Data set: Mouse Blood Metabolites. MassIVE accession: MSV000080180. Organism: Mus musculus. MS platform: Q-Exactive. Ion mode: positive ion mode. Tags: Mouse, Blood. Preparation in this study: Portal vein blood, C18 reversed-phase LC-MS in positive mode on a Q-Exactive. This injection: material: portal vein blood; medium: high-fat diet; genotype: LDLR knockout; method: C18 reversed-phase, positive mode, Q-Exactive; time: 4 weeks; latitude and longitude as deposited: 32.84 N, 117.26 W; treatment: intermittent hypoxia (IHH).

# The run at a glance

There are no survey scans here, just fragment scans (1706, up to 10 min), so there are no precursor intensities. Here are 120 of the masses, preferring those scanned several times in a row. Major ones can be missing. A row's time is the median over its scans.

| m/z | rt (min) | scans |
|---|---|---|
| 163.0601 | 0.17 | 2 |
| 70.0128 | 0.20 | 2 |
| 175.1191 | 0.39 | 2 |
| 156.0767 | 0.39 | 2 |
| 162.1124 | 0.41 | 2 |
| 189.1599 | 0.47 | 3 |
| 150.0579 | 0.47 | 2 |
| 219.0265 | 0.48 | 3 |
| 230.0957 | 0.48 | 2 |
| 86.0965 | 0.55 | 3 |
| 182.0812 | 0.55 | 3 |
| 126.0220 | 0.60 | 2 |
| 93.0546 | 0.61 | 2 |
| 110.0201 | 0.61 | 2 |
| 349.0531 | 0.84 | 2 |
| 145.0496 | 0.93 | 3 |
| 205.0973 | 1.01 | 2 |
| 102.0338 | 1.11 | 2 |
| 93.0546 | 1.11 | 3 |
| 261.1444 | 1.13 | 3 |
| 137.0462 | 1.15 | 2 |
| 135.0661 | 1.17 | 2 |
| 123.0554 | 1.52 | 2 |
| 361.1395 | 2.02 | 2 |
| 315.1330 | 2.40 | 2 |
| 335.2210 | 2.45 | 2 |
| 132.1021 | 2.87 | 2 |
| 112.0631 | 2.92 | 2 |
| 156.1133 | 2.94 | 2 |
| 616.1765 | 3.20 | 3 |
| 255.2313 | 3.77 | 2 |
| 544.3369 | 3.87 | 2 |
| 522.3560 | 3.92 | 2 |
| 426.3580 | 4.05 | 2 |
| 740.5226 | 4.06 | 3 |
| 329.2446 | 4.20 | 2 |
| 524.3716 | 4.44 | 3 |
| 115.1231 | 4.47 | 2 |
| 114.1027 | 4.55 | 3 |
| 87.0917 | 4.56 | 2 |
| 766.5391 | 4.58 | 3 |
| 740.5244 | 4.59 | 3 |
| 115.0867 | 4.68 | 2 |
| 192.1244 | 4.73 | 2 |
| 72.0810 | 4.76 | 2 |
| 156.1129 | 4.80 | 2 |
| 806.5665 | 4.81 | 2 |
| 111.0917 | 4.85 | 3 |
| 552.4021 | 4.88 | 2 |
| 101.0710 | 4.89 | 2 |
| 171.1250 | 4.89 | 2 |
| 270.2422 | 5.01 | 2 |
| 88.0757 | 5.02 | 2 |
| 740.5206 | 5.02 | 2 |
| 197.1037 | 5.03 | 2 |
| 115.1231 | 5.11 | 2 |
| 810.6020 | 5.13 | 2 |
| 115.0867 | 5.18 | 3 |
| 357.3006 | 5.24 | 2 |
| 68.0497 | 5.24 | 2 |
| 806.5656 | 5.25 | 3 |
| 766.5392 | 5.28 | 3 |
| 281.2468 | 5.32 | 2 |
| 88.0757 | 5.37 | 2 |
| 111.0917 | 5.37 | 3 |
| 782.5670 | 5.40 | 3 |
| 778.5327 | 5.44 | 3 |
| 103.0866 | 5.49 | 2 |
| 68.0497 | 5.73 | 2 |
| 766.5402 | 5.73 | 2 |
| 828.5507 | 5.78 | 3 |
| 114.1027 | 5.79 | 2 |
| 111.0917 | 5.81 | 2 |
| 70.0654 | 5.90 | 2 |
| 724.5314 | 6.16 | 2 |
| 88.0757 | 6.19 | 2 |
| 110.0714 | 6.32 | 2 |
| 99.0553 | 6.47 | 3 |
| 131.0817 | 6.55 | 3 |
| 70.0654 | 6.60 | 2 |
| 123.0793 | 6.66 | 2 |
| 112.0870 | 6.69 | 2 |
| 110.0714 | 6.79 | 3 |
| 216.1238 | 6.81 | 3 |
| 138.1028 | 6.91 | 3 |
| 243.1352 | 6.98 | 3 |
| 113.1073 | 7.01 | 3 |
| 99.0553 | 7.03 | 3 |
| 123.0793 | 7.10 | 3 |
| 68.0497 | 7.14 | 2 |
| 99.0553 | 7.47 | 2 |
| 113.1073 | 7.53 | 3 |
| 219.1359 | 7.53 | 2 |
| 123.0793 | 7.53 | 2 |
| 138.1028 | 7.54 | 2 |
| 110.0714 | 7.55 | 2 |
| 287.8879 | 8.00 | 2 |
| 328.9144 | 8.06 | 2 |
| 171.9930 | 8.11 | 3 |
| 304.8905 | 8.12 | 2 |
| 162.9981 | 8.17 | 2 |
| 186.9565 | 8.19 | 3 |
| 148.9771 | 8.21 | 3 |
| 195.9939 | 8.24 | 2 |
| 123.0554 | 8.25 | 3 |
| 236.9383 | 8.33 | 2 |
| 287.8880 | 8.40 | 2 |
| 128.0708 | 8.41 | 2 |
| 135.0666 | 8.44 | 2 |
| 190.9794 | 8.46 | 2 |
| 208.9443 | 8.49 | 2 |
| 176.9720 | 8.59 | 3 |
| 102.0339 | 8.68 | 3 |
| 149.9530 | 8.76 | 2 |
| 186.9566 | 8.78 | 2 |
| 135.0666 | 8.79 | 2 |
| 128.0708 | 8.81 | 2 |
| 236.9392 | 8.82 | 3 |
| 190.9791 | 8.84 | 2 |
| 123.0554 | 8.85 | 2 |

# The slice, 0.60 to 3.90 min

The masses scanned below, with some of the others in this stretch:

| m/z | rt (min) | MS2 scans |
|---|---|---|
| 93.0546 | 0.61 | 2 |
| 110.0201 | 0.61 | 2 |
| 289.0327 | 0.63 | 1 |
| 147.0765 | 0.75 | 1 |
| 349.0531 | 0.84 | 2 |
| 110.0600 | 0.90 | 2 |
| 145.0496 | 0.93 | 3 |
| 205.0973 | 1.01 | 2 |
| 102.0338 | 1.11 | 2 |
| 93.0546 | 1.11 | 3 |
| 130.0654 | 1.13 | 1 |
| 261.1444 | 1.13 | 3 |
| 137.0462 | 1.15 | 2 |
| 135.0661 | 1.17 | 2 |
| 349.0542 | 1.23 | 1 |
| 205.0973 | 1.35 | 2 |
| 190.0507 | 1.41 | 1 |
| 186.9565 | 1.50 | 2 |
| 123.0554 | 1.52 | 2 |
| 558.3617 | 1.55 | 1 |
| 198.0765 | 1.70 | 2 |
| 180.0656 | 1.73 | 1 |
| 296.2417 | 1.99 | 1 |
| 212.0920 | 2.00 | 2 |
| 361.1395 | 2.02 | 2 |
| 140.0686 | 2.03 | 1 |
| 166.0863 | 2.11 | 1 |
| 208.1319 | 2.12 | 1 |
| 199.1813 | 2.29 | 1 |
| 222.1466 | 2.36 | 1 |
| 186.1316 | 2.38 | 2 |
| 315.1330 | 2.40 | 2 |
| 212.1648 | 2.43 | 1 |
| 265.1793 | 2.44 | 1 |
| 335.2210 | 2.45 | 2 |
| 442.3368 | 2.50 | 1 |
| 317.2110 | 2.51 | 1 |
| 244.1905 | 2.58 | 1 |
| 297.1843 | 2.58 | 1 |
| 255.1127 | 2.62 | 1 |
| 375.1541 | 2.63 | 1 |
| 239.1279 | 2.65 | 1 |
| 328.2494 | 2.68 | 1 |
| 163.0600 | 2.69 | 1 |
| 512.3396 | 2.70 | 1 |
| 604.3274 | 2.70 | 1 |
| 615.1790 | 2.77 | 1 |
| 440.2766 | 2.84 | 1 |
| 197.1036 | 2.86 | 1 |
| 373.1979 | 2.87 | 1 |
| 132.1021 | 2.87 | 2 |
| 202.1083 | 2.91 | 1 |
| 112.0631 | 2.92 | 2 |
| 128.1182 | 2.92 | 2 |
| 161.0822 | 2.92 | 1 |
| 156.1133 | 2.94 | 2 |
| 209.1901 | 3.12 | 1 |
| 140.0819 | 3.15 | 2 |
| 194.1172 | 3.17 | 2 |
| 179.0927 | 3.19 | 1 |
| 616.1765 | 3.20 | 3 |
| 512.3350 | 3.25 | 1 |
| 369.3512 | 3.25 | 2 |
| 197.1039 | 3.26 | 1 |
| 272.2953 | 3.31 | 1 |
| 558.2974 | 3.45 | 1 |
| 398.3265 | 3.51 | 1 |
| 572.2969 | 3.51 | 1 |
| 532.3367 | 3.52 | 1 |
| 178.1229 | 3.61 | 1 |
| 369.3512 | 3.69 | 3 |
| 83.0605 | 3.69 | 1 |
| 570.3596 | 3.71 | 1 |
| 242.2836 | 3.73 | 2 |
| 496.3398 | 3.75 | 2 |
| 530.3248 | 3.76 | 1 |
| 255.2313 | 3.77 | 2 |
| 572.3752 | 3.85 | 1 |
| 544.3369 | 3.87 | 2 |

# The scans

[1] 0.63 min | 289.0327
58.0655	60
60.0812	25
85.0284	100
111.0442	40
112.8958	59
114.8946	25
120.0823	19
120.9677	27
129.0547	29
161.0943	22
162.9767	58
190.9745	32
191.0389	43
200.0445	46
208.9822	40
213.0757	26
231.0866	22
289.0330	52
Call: Small ions: 85.0284 C4H5O2+, 60.0812 C3H10N+, 58.0655 C3H8N+. Possible markers: 85.0284 (the acylcarnitine marker). Formula: undetermined. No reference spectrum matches.

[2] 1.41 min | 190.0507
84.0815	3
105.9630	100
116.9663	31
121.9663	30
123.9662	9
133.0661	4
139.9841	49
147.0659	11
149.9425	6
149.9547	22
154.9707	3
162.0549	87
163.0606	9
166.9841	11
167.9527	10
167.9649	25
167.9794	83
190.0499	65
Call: Tentative composition C10H8NO3+. This spectrum alone may not be enough to confirm it. Much of the strong signal is not assigned to this ion.

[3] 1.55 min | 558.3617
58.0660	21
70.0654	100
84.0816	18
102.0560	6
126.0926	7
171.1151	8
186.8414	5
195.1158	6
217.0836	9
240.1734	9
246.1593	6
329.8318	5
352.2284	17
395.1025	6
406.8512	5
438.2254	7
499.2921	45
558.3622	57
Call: Small ions: 102.0560 C4H8NO2+, 84.0816 C5H10N+, 70.0654 C4H8N+, 58.0660 C3H8N+. Possible markers: 84.0816 (lysine or pipecolate immonium), 70.0654 (proline immonium). Formula: undetermined. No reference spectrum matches.

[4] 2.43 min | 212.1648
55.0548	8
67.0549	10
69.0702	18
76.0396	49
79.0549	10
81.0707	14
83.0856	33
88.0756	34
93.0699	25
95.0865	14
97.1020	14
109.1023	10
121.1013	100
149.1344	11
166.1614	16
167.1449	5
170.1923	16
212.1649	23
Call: The ion is C12H22NO2+. This scan alone may not settle the call.
Peak assignments: m/z 55.0548 C4H7+ (C8H15NO2 lost); m/z 67.0549 C5H7+ (C7H15NO2 lost); m/z 69.0702 C5H9+ (C7H13NO2 lost); m/z 76.0396 C2H6NO2+ (C10H16 lost); m/z 79.0549 C6H7+ (C6H15NO2 lost); m/z 81.0707 C6H9+ (C6H13NO2 lost); m/z 83.0856 C6H11+ (C6H11NO2 lost); m/z 88.0756 C4H10NO+ (C8H12O lost); m/z 93.0699 C7H9+ (C5H13NO2 lost); m/z 95.0865 C7H11+ (C5H11NO2 lost); m/z 97.1020 C7H13+ (C5H9NO2 lost); m/z 109.1023 C8H13+ (C4H9NO2 lost); m/z 121.1013 C9H13+ (C3H9NO2 lost); m/z 212.1649 precursor

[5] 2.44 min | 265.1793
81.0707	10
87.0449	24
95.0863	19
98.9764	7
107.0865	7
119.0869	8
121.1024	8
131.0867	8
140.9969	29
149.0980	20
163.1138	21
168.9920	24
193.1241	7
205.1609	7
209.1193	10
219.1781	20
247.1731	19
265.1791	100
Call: The ion is C16H25O3+.

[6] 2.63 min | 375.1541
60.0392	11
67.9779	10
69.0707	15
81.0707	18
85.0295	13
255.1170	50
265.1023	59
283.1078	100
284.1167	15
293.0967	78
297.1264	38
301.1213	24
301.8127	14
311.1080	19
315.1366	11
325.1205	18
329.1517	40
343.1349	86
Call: Small ions: 85.0295 C4H5O2+, 81.0707 C6H9+, 69.0707 C5H9+. Formula: undetermined. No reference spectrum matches.

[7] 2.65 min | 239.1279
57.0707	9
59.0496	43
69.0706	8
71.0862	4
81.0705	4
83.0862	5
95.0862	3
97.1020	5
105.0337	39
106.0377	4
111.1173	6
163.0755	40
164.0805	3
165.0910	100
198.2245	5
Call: C13H19O4+; most likely C13H18O4 as [M+H]+. No structure assigned.
Peak assignments: m/z 57.0707 C4H9+ (C9H10O4 lost); m/z 59.0496 C3H7O+ (C10H12O3 lost); m/z 69.0706 C5H9+ (C8H10O4 lost); m/z 71.0862 C5H11+ (C8H8O4 lost); m/z 81.0705 C6H9+ (C7H10O4 lost); m/z 83.0862 C6H11+ (C7H8O4 lost); m/z 97.1020 C7H13+ (C6H6O4 lost); m/z 105.0337 C7H5O+ (C6H14O3 lost); m/z 111.1173 C8H15+ (C5H4O4 lost); m/z 163.0755 C10H11O2+ (C3H8O2 lost); m/z 165.0910 C10H13O2+ (C3H6O2 lost)

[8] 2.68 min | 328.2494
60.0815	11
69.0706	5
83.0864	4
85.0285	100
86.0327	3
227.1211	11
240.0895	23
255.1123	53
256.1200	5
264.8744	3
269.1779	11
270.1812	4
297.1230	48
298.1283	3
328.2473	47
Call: The ion is C18H34NO4+.

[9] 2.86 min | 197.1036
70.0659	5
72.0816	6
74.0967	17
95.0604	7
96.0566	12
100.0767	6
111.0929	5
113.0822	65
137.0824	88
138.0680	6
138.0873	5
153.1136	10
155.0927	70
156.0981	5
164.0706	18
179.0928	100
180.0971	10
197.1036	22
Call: C8H13N4O2+; most likely C8H12N4O2 as [M+H]+. No structure assigned.
Peak assignments: m/z 70.0659 C4H8N+ (C4H5N3O2 lost); m/z 72.0816 C4H10N+ (C4H3N3O2 lost); m/z 95.0604 C5H7N2+ (C3H6N2O2 lost); m/z 96.0566 C4H6N3+ (C4H7NO2 lost); m/z 100.0767 C5H10NO+ (C3H3N3O lost); m/z 113.0822 C4H9N4+ (C4H4O2 lost); m/z 137.0824 C6H9N4+ (C2H4O2 lost); m/z 153.1136 C7H13N4+ (CO2 lost); m/z 155.0927 C6H11N4O+ (C2H2O lost); m/z 179.0928 C8H11N4O+ (H2O lost); m/z 197.1036 precursor

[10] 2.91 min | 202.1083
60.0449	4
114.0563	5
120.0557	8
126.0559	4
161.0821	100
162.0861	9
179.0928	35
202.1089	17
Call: The ion is C10H12N5+. This scan alone may not settle the call.
Peak assignments: m/z 120.0557 C6H6N3+ (C4H6N2 lost); m/z 161.0821 C8H9N4+ (C2H3N lost); m/z 202.1089 precursor

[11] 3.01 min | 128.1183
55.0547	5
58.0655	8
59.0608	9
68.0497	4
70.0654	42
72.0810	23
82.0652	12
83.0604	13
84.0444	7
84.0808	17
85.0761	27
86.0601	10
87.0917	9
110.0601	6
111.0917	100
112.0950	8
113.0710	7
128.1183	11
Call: The ion is C6H14N3+.
Ranked candidates for C6H13N3 [M+H]+: 2-(2-methyl-4,5-dihydroimidazol-1-yl)ethanamine, CC1=NCCN1CCN, p=0.10; none of these, p=0.90
Peak assignments: m/z 55.0547 C4H7+ (C2H7N3 lost); m/z 58.0655 C3H8N+ (C3H6N2 lost); m/z 59.0608 C2H7N2+ (C4H7N lost); m/z 68.0497 C4H6N+ (C2H8N2 lost); m/z 70.0654 C4H8N+ (C2H6N2 lost); m/z 72.0810 C4H10N+ (C2H4N2 lost); m/z 82.0652 C5H8N+ (CH6N2 lost); m/z 83.0604 C4H7N2+ (C2H7N lost); m/z 84.0808 C5H10N+ (CH4N2 lost); m/z 85.0761 C4H9N2+ (C2H5N lost); m/z 87.0917 C4H11N2+ (C2H3N lost); m/z 111.0917 C6H11N2+ (NH3 lost); m/z 128.1183 precursor

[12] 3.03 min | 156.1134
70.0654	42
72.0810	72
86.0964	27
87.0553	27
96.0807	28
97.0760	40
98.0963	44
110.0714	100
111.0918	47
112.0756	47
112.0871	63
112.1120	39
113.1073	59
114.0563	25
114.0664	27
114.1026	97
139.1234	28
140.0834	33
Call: The ion is C7H14N3O+.
Peak assignments: m/z 70.0654 C4H8N+ (C3H6N2O lost); m/z 72.0810 C4H10N+ (C3H4N2O lost); m/z 86.0964 C5H12N+ (C2H2N2O lost); m/z 87.0553 C3H7N2O+ (C4H7N lost); m/z 96.0807 C6H10N+ (CH4N2O lost); m/z 97.0760 C5H9N2+ (C2H5NO lost); m/z 98.0963 C6H12N+ (CH2N2O lost); m/z 110.0714 C5H8N3+ (C2H6O lost); m/z 111.0918 C6H11N2+ (CH3NO lost); m/z 112.0756 C6H10NO+ (CH4N2 lost); m/z 112.0871 C5H10N3+ (C2H4O lost); m/z 113.1073 C6H13N2+ (HNCO lost); m/z 114.0664 C4H8N3O+ (C3H6 lost); m/z 114.1026 C5H12N3+ (C2H2O lost)

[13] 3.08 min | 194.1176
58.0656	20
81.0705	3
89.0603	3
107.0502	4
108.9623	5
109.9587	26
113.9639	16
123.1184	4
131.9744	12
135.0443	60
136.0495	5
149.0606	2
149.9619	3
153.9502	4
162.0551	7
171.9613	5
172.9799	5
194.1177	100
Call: The ion is C11H16NO2+.
Ranked candidates for C11H16NO2 [M]+: (4-carboxyphenyl)methyl-trimethylazanium, C[N+](C)(C)Cc1ccc(C(=O)O)cc1, p=0.22; (3-carboxyphenyl)methyl-trimethylazanium, C[N+](C)(C)Cc1cccc(C(=O)O)c1, p=0.06; none of these, p=0.72
Peak assignments: m/z 58.0656 C3H8N+ (C8H8O2 lost); m/z 81.0705 C6H9+ (C5H7NO2 lost); m/z 107.0502 C7H7O+ (C4H9NO lost); m/z 135.0443 C8H7O2+ (C3H9N lost); m/z 194.1177 precursor

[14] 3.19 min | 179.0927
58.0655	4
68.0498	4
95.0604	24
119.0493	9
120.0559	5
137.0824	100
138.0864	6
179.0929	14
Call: The ion is C8H11N4O+.
Peak assignments: m/z 95.0604 C5H7N2+ (C3H4N2O lost); m/z 120.0559 C6H6N3+ (C2H5NO lost); m/z 137.0824 C6H9N4+ (C2H2O lost); m/z 179.0929 precursor

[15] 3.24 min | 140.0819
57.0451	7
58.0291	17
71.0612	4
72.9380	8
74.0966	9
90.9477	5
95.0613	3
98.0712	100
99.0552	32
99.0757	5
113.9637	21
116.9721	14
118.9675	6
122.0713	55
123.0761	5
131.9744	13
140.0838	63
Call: Mass differences fit H2O to 122.0713, C2H2O to 98.0712. Tentative formulas, best first: C6H10N3O+, score 0.93. If right, neutral C6H9N3O, [M+H]+. If C6H10N3O+: fragments: 122.0713 C6H8N3+, 99.0552 C4H7N2O+, 98.0712 C4H8N3+, 71.0612 C3H7N2+, 58.0291 C2H4NO+, 57.0451 C2H5N2+. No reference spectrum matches.

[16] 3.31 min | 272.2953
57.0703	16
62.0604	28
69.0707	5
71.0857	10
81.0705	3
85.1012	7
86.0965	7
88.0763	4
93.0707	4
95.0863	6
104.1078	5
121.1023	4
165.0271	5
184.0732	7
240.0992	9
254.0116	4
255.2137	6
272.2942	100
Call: C17H38NO+; most likely C17H37NO as [M+H]+. No structure assigned.
Ranked candidates for C17H37NO [M+H]+: CCCCCCCCCCCCCC(C)NCCO (in silico), p=0.15; none of these, p=0.85
Peak assignments: m/z 57.0703 C4H9+; m/z 62.0604 C2H8NO+; m/z 69.0707 C5H9+; m/z 71.0857 C5H11+; m/z 81.0705 C6H9+; m/z 85.1012 C6H13+ (C11H25NO lost); m/z 86.0965 C5H12N+ (C12H26O lost); m/z 88.0763 C4H10NO+ (C13H28 lost); m/z 95.0863 C7H11+; m/z 104.1078 C5H14NO+ (C12H24 lost); m/z 272.2942 precursor

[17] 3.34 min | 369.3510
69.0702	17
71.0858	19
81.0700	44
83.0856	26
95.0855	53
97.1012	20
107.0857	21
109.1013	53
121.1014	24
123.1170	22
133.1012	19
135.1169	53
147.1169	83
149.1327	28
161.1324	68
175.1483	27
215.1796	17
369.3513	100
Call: The ion is C27H45+. Class: Steroids and steroid derivatives.
Peak assignments: m/z 69.0702 C5H9+; m/z 71.0858 C5H11+; m/z 81.0700 C6H9+; m/z 83.0856 C6H11+; m/z 95.0855 C7H11+; m/z 97.1012 C7H13+; m/z 107.0857 C8H11+; m/z 109.1013 C8H13+; m/z 121.1014 C9H13+; m/z 123.1170 C9H15+; m/z 133.1012 C10H13+; m/z 135.1169 C10H15+; m/z 147.1169 C11H15+; m/z 149.1327 C11H17+; m/z 161.1324 C12H17+; m/z 175.1483 C13H19+ (C14H26 lost); m/z 215.1796 C16H23+ (C11H22 lost); m/z 369.3513 precursor

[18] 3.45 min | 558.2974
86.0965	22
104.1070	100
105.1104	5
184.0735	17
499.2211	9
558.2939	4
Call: Tentatively the lipid LPC 18:2 (C26H50NO7P, [M+K]+).
Peak assignments: m/z 86.0965 C5H12N+; m/z 104.1070 C5H14NO+; m/z 499.2211 C23H41KO7P+ (C3H9N lost); m/z 558.2939 precursor

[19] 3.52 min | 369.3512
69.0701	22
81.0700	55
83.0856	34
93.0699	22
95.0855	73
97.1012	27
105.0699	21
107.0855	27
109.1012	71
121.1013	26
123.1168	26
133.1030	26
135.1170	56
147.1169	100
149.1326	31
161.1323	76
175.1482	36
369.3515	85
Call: The ion is C27H45+. Class: Steroids and steroid derivatives.
Peak assignments: m/z 69.0701 C5H9+; m/z 81.0700 C6H9+; m/z 83.0856 C6H11+; m/z 93.0699 C7H9+; m/z 95.0855 C7H11+; m/z 97.1012 C7H13+; m/z 105.0699 C8H9+; m/z 107.0855 C8H11+; m/z 109.1012 C8H13+; m/z 121.1013 C9H13+; m/z 123.1168 C9H15+; m/z 135.1170 C10H15+; m/z 147.1169 C11H15+; m/z 149.1326 C11H17+; m/z 161.1323 C12H17+; m/z 175.1482 C13H19+ (C14H26 lost); m/z 369.3515 precursor

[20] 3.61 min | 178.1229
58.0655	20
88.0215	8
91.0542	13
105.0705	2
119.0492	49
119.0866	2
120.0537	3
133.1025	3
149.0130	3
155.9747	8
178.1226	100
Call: The ion is C11H16NO+.
Ranked candidates for C11H16NO [M]+: (3-formylphenyl)methyl-trimethylazanium, C[N+](C)(C)Cc1cccc(C=O)c1, p=0.34; (2-formylphenyl)methyl-trimethylazanium, C[N+](C)(C)Cc1ccccc1C=O, p=0.27; trimethyl(phenacyl)azanium, C[N+](C)(C)CC(=O)c1ccccc1, p=0.16; (4-formylphenyl)methyl-trimethylazanium, C[N+](C)(C)Cc1ccc(C=O)cc1, p=0.04; none of these, p=0.19
Peak assignments: m/z 58.0655 C3H8N+ (C8H8O lost); m/z 91.0542 C7H7+ (C4H9NO lost); m/z 119.0492 C8H7O+ (C3H9N lost); m/z 178.1226 precursor

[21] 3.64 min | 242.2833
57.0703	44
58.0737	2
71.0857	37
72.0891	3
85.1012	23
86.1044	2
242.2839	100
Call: The ion is C16H36N+.
Peak assignments: m/z 57.0703 C4H9+ (C12H27N lost); m/z 71.0857 C5H11+ (C11H25N lost); m/z 85.1012 C6H13+ (C10H23N lost); m/z 242.2839 precursor

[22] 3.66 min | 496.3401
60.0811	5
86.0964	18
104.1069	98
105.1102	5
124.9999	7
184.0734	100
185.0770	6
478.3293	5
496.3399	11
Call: Lipid: LPC 16:0 (C24H50NO7P, [M+H]+).
Peak assignments: m/z 60.0811 C3H10N+; m/z 86.0964 C5H12N+; m/z 104.1069 C5H14NO+; m/z 124.9999 C2H6O4P+; m/z 184.0734 C5H15NO4P+; m/z 478.3293 C24H49NO6P+ (H2O lost); m/z 496.3399 precursor

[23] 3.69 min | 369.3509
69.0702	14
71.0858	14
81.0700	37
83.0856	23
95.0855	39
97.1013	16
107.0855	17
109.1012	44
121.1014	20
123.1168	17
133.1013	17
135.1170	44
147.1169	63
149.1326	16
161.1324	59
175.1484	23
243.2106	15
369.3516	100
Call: The ion is C27H45+. Class: Steroids and steroid derivatives.
Peak assignments: m/z 69.0702 C5H9+; m/z 71.0858 C5H11+; m/z 81.0700 C6H9+; m/z 83.0856 C6H11+; m/z 95.0855 C7H11+; m/z 97.1013 C7H13+; m/z 107.0855 C8H11+; m/z 109.1012 C8H13+; m/z 121.1014 C9H13+; m/z 123.1168 C9H15+; m/z 133.1013 C10H13+; m/z 135.1170 C10H15+; m/z 147.1169 C11H15+; m/z 149.1326 C11H17+; m/z 161.1324 C12H17+; m/z 175.1484 C13H19+ (C14H26 lost); m/z 243.2106 C18H27+ (C9H18 lost); m/z 369.3516 precursor

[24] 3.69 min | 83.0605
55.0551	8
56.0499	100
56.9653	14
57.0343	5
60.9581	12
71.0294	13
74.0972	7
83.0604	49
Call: C4H7N2+; most likely C4H6N2 as [M+H]+. No structure assigned.
Ranked candidates for C4H6N2 [M+H]+: Fomepizole, Cc1cn[nH]c1, p=0.48; 4-methylimidazole, Cc1cnc[nH]1, p=0.06; none of these, p=0.46
Peak assignments: m/z 56.0499 C3H6N+ (HCN lost); m/z 83.0604 precursor

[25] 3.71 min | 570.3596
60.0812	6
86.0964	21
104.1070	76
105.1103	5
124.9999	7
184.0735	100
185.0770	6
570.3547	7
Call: C30H53NO7P+; most likely C30H52NO7P as [M+H]+. No structure assigned. This scan alone may not settle the call.
Peak assignments: m/z 60.0812 C3H10N+; m/z 86.0964 C5H12N+; m/z 104.1070 C5H14NO+; m/z 124.9999 C2H6O4P+; m/z 184.0735 C5H15NO4P+; m/z 570.3547 precursor

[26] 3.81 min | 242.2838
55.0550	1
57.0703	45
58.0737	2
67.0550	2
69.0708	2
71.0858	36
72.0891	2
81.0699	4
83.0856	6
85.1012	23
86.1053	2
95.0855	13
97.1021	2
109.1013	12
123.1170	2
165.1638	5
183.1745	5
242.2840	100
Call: The ion is C16H36N+.
Peak assignments: m/z 57.0703 C4H9+ (C12H27N lost); m/z 71.0858 C5H11+ (C11H25N lost); m/z 83.0856 C6H11+; m/z 85.1012 C6H13+ (C10H23N lost); m/z 242.2840 precursor

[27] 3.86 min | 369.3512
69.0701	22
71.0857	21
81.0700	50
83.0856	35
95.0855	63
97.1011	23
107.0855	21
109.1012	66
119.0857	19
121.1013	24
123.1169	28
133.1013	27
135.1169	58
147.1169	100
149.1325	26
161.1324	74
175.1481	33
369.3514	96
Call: The ion is C27H45+. Class: Steroids and steroid derivatives.
Peak assignments: m/z 69.0701 C5H9+; m/z 71.0857 C5H11+; m/z 81.0700 C6H9+; m/z 83.0856 C6H11+; m/z 95.0855 C7H11+; m/z 97.1011 C7H13+; m/z 107.0855 C8H11+; m/z 109.1012 C8H13+; m/z 119.0857 C9H11+; m/z 121.1013 C9H13+; m/z 123.1169 C9H15+; m/z 133.1013 C10H13+; m/z 135.1169 C10H15+; m/z 147.1169 C11H15+; m/z 149.1325 C11H17+; m/z 161.1324 C12H17+; m/z 175.1481 C13H19+ (C14H26 lost); m/z 369.3514 precursor

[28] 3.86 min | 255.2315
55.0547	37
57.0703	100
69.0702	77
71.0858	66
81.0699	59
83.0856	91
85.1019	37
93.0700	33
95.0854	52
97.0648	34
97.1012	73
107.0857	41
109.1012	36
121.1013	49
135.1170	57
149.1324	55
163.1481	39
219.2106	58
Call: The ion is C16H31O2+.
Peak assignments: m/z 55.0547 C4H7+; m/z 57.0703 C4H9+ (C12H22O2 lost); m/z 69.0702 C5H9+ (C11H22O2 lost); m/z 71.0858 C5H11+ (C11H20O2 lost); m/z 81.0699 C6H9+ (C10H22O2 lost); m/z 83.0856 C6H11+ (C10H20O2 lost); m/z 85.1019 C6H13+ (C10H18O2 lost); m/z 93.0700 C7H9+; m/z 95.0854 C7H11+ (C9H20O2 lost); m/z 97.0648 C6H9O+ (C10H22O lost); m/z 97.1012 C7H13+ (C9H18O2 lost); m/z 107.0857 C8H11+; m/z 109.1012 C8H13+ (C8H18O2 lost); m/z 121.1013 C9H13+; m/z 135.1170 C10H15+; m/z 219.2106 C16H27+ (2 H2O lost)

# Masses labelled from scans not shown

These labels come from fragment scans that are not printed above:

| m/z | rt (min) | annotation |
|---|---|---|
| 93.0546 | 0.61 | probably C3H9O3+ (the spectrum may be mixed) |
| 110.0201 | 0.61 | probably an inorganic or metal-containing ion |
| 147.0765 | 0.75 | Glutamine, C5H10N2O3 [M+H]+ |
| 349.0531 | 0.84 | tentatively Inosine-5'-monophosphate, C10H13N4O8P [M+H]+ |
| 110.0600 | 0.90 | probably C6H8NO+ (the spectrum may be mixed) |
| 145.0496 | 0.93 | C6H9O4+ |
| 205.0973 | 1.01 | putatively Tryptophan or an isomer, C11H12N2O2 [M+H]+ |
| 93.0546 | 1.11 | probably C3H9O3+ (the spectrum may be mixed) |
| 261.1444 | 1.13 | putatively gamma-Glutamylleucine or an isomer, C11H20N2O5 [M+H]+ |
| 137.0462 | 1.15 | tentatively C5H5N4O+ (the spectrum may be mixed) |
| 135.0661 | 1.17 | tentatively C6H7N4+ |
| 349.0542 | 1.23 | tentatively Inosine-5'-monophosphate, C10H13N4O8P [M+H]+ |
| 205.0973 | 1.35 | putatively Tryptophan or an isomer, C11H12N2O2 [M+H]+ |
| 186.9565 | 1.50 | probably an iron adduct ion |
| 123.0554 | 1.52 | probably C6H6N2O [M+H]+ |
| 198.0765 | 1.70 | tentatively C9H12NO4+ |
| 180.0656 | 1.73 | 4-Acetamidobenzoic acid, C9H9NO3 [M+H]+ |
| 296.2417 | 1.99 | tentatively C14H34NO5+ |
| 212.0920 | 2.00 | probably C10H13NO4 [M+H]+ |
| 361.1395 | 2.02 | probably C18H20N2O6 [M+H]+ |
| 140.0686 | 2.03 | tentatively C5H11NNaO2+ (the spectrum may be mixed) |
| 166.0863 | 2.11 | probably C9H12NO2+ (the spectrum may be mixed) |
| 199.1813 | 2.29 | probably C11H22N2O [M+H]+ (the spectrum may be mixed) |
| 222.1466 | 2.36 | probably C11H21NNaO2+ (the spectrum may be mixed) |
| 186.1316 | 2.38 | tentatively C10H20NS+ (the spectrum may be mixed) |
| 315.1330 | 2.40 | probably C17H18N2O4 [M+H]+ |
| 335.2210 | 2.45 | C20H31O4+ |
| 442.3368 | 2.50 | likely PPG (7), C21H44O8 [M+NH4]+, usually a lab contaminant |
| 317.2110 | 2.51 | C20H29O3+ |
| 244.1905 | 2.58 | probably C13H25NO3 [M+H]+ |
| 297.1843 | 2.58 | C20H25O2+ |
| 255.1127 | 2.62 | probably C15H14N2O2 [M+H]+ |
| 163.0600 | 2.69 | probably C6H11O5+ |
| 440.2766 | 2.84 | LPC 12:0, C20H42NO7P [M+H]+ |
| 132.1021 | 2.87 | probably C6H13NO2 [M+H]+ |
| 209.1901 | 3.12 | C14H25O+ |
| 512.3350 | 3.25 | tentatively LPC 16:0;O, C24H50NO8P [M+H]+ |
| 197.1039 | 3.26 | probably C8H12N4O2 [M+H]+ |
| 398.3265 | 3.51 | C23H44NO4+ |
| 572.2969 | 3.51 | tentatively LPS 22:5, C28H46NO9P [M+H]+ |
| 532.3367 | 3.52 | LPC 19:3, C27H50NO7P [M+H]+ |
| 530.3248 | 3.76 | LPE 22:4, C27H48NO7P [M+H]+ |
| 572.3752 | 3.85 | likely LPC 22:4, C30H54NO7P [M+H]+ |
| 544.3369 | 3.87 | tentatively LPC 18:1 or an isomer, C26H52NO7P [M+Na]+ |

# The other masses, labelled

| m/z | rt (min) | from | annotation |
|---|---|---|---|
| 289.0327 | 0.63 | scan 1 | unknown |
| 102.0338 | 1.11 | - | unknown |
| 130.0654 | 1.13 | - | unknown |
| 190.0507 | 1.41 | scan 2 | tentatively C10H8NO3+ (the spectrum may be mixed) |
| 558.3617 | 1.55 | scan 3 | unknown |
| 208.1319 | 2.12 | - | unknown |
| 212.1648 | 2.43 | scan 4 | probably C12H22NO2+ |
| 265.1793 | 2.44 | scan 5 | probably C16H25O3+ |
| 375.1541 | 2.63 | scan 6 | unknown |
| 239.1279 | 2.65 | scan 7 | probably C13H18O4 [M+H]+ |
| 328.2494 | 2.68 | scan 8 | probably C18H34NO4+ |
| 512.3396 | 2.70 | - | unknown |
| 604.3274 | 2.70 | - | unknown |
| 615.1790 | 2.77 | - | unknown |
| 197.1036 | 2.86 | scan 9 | probably C8H12N4O2 [M+H]+ |
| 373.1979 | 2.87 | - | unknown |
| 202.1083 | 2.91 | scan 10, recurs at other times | probably C10H12N5+ (perhaps background, or a peak's tail) |
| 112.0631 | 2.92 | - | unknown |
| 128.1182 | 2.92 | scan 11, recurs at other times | C6H14N3+ (perhaps background, or a peak's tail) |
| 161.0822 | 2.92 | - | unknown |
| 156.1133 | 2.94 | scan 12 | C7H14N3O+ |
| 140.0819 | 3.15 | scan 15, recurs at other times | unknown (perhaps background, or a peak's tail) |
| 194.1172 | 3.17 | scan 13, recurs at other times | C11H16NO2+ (perhaps background, or a peak's tail) |
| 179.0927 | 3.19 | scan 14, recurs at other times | C8H11N4O+ (perhaps background, or a peak's tail) |
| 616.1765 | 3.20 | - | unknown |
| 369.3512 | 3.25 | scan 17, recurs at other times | C27H45+ (perhaps background, or a peak's tail) |
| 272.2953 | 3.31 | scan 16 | probably C17H37NO [M+H]+ |
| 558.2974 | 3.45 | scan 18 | tentatively LPC 18:2, C26H50NO7P [M+K]+ |
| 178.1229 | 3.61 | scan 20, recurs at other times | C11H16NO+ (perhaps background, or a peak's tail) |
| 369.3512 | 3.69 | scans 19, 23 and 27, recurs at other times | C27H45+ (perhaps background, or a peak's tail) |
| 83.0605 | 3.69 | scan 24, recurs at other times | probably C4H6N2 [M+H]+ (perhaps background, or a peak's tail) |
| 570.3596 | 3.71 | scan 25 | probably C30H52NO7P [M+H]+ |
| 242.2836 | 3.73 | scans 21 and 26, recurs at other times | C16H36N+ (perhaps background, or a peak's tail) |
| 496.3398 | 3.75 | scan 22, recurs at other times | LPC 16:0, C24H50NO7P [M+H]+ (perhaps background, or a peak's tail) |
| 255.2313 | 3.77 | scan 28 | C16H31O2+ |